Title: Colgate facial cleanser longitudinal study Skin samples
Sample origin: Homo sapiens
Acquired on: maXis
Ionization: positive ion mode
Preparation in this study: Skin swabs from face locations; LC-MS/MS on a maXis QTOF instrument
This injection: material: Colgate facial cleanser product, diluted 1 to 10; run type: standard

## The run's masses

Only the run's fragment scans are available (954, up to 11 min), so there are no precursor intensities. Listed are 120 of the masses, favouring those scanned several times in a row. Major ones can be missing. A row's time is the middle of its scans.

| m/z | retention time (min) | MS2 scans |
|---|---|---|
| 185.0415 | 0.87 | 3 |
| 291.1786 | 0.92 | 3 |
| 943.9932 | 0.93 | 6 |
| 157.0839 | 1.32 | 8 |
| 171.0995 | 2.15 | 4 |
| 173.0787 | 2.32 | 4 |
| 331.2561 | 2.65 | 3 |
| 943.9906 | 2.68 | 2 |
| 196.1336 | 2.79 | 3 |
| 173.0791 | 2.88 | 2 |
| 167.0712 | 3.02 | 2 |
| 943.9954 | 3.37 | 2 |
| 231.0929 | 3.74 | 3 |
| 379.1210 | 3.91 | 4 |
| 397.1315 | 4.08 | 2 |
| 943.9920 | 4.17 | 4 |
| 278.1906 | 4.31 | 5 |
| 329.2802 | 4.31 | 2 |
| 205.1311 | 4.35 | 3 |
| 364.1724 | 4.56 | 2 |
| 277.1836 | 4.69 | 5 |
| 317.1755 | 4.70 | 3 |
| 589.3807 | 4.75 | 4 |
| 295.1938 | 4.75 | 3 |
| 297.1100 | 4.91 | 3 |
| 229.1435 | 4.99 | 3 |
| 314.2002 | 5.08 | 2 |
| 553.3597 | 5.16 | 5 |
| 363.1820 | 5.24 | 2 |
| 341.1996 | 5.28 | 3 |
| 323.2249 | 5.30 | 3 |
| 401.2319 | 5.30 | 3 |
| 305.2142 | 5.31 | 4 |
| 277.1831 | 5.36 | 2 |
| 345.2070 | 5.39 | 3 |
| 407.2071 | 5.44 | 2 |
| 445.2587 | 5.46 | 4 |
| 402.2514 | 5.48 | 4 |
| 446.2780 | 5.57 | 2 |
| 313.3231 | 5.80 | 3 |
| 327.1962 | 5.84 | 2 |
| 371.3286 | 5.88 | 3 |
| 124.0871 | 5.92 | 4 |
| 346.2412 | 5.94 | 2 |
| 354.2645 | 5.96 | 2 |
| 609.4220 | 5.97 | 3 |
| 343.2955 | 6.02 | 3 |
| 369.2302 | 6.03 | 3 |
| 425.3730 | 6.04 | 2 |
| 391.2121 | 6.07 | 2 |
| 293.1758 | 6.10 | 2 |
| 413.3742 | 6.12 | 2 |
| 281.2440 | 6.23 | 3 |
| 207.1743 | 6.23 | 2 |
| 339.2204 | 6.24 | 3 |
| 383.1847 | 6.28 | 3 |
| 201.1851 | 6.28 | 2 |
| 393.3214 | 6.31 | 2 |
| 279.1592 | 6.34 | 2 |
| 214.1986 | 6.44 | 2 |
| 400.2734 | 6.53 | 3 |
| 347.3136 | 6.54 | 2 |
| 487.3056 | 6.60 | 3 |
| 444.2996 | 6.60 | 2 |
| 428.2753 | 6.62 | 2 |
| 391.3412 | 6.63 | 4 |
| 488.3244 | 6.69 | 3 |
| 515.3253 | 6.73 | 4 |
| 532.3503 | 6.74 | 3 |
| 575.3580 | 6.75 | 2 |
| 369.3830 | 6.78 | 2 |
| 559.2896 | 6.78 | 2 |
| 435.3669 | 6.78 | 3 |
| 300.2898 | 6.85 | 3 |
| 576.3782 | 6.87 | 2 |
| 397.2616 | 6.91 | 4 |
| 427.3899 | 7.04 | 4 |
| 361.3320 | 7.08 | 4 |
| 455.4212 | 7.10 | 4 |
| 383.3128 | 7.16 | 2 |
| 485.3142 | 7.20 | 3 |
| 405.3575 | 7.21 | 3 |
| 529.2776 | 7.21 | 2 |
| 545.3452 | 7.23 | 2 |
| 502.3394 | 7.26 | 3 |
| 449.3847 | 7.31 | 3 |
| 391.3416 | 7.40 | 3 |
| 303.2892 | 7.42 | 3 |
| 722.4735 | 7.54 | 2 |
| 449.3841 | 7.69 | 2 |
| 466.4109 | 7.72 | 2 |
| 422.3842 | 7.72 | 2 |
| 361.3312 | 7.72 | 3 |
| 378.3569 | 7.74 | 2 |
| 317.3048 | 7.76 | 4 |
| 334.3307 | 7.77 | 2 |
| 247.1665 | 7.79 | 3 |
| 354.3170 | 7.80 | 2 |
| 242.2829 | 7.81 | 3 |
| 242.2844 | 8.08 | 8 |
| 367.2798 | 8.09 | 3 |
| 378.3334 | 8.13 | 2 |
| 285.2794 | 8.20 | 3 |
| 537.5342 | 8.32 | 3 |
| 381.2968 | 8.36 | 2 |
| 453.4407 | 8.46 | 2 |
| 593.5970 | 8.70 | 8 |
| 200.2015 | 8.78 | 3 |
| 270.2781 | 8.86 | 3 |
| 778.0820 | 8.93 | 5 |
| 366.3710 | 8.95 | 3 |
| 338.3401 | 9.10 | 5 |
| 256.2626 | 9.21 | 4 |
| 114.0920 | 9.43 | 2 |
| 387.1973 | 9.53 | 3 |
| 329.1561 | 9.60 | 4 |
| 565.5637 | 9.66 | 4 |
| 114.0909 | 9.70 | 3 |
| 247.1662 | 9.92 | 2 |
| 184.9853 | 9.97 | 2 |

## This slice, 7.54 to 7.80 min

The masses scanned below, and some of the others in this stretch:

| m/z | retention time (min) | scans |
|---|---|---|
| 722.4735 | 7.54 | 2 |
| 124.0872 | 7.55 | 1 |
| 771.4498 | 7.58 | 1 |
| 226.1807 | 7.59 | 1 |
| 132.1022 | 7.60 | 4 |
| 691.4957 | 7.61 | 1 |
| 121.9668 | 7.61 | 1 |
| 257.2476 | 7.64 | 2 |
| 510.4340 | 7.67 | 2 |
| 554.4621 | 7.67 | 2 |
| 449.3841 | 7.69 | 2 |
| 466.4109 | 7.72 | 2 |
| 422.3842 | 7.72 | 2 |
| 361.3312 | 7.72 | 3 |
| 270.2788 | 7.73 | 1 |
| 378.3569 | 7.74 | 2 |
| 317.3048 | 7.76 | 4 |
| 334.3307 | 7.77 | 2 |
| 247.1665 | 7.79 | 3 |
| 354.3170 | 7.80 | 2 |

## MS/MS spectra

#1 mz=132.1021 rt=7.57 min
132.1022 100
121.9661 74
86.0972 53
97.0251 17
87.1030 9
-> Ion C6H14NO2+, likely [M+H]+ of C6H13NO2; structure open.

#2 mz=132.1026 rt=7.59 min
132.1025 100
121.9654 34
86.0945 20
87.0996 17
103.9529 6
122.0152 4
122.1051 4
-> Ion formula C6H14NO2+; adduct and structure open. A better scan would help confirm this.

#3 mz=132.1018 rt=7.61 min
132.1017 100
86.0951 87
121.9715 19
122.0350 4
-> Ion C6H14NO2+, likely [M+H]+ of C6H13NO2; structure open. Class: Carboxylic acids and derivatives.
Peak assignments: 86.0951 C5H12N+ (loss of CH2O2); 132.1017 C6H14NO2+ (precursor)
Candidates for C6H13NO2 [M+H]+, with the chance of each: 26% Isoleucine, CCC(C)C(N)C(=O)O; 5% Leucine, CC(C)CC(N)C(=O)O; 69% none of these

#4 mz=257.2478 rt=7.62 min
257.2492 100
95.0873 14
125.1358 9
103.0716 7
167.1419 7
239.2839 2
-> Tentative composition C16H33O2+.

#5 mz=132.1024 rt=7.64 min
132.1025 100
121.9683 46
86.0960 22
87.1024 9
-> Ion C6H14NO2+, likely [M+H]+ of C6H13NO2; structure open.

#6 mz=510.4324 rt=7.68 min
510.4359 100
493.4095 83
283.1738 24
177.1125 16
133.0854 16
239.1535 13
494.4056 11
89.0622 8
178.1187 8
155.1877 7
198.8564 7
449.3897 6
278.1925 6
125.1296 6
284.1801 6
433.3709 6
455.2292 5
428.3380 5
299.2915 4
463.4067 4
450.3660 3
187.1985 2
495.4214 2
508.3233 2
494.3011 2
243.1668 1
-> Tentative composition C27H60NO7+. Another ion of the same compound would help confirm this.
Peak assignments: 283.1738 C12H27O7+; 493.4095 C27H57O7+ (loss of NH3); 494.4056 C26H56NO7+ (loss of CH4); 510.4359 C27H60NO7+ (precursor)

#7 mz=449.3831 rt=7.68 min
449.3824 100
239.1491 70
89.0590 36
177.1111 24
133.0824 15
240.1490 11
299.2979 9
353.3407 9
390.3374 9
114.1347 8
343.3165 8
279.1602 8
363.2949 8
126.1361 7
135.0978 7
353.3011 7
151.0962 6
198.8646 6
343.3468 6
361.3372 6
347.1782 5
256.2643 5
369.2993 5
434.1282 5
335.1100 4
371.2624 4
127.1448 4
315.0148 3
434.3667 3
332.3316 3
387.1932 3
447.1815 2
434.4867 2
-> Ion C25H53O6+, likely [M+H]+ of C25H52O6; structure open.
Peak assignments: 151.0962 C6H15O4+; 239.1491 C10H23O6+; 353.3407 C23H45O2+; 369.2993 C22H41O4+; 449.3824 C25H53O6+ (precursor)
Candidates for C25H52O6 [M+H]+, with the chance of each: 19% CCCCCCCCCCCCCCCOCCOCCOCCOCCOCCO; 81% none of these

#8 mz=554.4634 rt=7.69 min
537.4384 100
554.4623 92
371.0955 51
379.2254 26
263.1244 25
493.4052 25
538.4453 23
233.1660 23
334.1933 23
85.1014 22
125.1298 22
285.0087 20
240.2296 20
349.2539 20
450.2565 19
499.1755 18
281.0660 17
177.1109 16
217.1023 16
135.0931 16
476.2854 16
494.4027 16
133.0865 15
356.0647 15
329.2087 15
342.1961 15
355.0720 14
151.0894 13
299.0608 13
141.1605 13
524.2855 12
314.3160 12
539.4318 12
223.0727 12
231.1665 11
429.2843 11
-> Tentative composition C29H64NO8+. A better scan would help confirm this. Much of the strong signal is not assigned to this ion.

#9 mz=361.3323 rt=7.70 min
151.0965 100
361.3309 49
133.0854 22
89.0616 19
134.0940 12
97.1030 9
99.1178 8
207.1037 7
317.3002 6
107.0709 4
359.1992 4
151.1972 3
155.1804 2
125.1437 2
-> Ion C21H45O4+, likely [M+H]+ of C21H44O4; structure open. Class: Organooxygen compounds.
Peak assignments: 99.1178 C7H15+; 151.0965 C6H15O4+; 361.3309 C21H45O4+ (precursor)
Candidates for C21H44O4 [M+H]+, with the chance of each: 49% 2-[2-(2-pentadecoxyethoxy)ethoxy]ethanol, CCCCCCCCCCCCCCCOCCOCCOCCO; 51% none of these

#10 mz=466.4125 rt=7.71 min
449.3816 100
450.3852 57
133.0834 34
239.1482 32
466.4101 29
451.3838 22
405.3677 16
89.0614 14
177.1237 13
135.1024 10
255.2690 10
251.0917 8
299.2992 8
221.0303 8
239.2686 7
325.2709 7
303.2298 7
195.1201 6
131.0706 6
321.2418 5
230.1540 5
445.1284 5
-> Comes out with scan 7, and the two masses fit one molecule, C25H52O6, as [M+H]+ there and [M+NH4]+ here. The ion is then C25H56NO6+.

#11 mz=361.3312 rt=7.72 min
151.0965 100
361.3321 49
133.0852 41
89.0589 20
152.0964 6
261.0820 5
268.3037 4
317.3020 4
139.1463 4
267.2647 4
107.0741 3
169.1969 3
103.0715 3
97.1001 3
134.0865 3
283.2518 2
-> Ion C21H45O4+, likely [M+H]+ of C21H44O4; structure open. Class: Organooxygen compounds.
Peak assignments: 151.0965 C6H15O4+; 317.3020 C19H41O3+ (loss of C2H4O); 361.3321 C21H45O4+ (precursor)
Candidates for C21H44O4 [M+H]+, with the chance of each: 49% 2-[2-(2-pentadecoxyethoxy)ethoxy]ethanol, CCCCCCCCCCCCCCCOCCOCCOCCO; 51% none of these

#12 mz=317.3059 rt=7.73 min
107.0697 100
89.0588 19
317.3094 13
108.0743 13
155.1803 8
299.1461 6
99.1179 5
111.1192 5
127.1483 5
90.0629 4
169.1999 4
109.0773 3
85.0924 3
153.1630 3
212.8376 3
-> Ion C19H41O3+, likely [M+H]+ of C19H40O3; structure open.
Peak assignments: 99.1179 C7H15+; 107.0697 C4H11O3+; 127.1483 C9H19+; 155.1803 C11H23+
Candidates for C19H40O3 [M+H]+, with the chance of each: 50% 2-(2-pentadecoxyethoxy)ethanol, CCCCCCCCCCCCCCCOCCOCCO; 4% 2-[2-(3,7,11-trimethyldodecoxy)ethoxy]ethanol, CC(C)CCCC(C)CCCC(C)CCOCCOCCO; 46% none of these

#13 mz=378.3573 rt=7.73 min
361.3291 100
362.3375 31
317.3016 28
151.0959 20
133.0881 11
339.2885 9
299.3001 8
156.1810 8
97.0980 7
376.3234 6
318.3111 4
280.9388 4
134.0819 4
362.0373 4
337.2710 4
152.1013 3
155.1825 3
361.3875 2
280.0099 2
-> Appears at about the same time as scan 9, and together they fit one molecule, C21H44O4, as [M+H]+ there and [M+NH4]+ here. Tentatively 2-[2-(2-pentadecoxyethoxy)ethoxy]ethanol, CCCCCCCCCCCCCCCOCCOCCOCCO or a related isomer (C21H44O4, [M+NH4]+). Class: Organooxygen compounds. A better scan would help confirm this.
Peak assignments: 151.0959 C6H15O4+; 361.3291 C21H45O4+ (loss of NH3)

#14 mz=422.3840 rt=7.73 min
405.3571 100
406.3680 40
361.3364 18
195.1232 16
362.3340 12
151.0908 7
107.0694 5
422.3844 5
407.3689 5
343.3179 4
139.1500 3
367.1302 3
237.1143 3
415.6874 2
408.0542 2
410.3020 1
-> Tentative composition C23H52NO5+. A better scan would help confirm this.
Peak assignments: 107.0694 C4H11O3+; 195.1232 C8H19O5+; 343.3179 C21H43O3+; 405.3571 C23H49O5+ (loss of NH3); 422.3844 C23H52NO5+ (precursor)
Candidates for C23H48O5 [M+NH4]+, with the chance of each: 24% 2-[2-[2-(2-pentadecoxyethoxy)ethoxy]ethoxy]ethanol, CCCCCCCCCCCCCCCOCCOCCOCCOCCO; 76% none of these

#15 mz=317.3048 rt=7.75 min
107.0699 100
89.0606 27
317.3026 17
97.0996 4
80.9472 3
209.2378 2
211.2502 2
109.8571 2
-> Ion C19H41O3+, likely [M+H]+ of C19H40O3; structure open.
Peak assignments: 107.0699 C4H11O3+; 317.3026 C19H41O3+ (precursor)
Candidates for C19H40O3 [M+H]+, with the chance of each: 50% 2-(2-pentadecoxyethoxy)ethanol, CCCCCCCCCCCCCCCOCCOCCO; 4% 2-[2-(3,7,11-trimethyldodecoxy)ethoxy]ethanol, CC(C)CCCC(C)CCCC(C)CCOCCOCCO; 46% none of these

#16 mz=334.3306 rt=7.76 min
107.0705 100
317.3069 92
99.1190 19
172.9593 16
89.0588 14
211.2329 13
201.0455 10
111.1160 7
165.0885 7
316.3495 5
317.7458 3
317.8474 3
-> Elutes with scan 12, and the two masses fit one molecule, C19H40O3, as [M+H]+ there and [M+NH4]+ here. The ion is then C19H44NO3+.
Peak assignments: 107.0705 C4H11O3+; 111.1160 C8H15+; 317.3069 C19H41O3+ (loss of NH3)

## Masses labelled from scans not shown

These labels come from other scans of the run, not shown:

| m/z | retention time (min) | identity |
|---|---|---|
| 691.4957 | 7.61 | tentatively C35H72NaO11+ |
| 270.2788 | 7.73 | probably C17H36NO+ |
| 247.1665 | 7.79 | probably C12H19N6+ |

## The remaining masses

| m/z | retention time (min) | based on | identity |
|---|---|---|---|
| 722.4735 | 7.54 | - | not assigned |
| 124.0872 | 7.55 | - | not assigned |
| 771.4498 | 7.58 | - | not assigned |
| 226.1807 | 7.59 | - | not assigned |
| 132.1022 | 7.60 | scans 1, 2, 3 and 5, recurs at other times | probably C6H13NO2 [M+H]+ (perhaps background, or a peak's tail) |
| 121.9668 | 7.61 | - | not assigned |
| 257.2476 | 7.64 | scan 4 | tentatively C16H33O2+ |
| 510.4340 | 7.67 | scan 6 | tentatively C27H60NO7+, in a PEG-type series, so probably a contaminant |
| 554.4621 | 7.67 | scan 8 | tentatively C29H64NO8+ (the spectrum may be mixed), in a PEG-type series, so probably a contaminant |
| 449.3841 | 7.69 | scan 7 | probably C25H52O6 [M+H]+ |
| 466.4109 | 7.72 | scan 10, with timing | probably [M+NH4]+ of the molecule that gives 449.3841 (C25H52O6) |
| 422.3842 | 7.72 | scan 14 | tentatively C23H52NO5+, in a PEG-type series, so probably a contaminant |
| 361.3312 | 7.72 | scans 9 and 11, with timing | probably [M+H]+ of the molecule that gives 378.3569 (tentatively 2-[2-(2-pentadecoxyethoxy)ethoxy]ethanol or an isomer), usually a lab contaminant |
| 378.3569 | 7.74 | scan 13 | tentatively 2-[2-(2-pentadecoxyethoxy)ethoxy]ethanol or an isomer, C21H44O4 [M+NH4]+, usually a lab contaminant |
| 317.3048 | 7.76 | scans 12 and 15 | probably C19H40O3 [M+H]+ |
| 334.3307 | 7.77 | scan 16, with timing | probably [M+NH4]+ of the molecule that gives 317.3048 (C19H40O3) |
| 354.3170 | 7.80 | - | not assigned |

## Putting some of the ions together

- At 7.69 min, 2 masses probably come from one molecule, C25H52O6: 449.3841 [M+H]+ and 466.4109 [M+NH4]+.
- At 7.74 min, 2 masses probably come from one molecule, tentatively 2-[2-(2-pentadecoxyethoxy)ethoxy]ethanol or an isomer (C21H44O4), usually a lab contaminant: 378.3569 [M+NH4]+ and 361.3312 [M+H]+.
- At 7.76 min, 2 masses probably come from one molecule, C19H40O3: 317.3048 [M+H]+ and 334.3307 [M+NH4]+.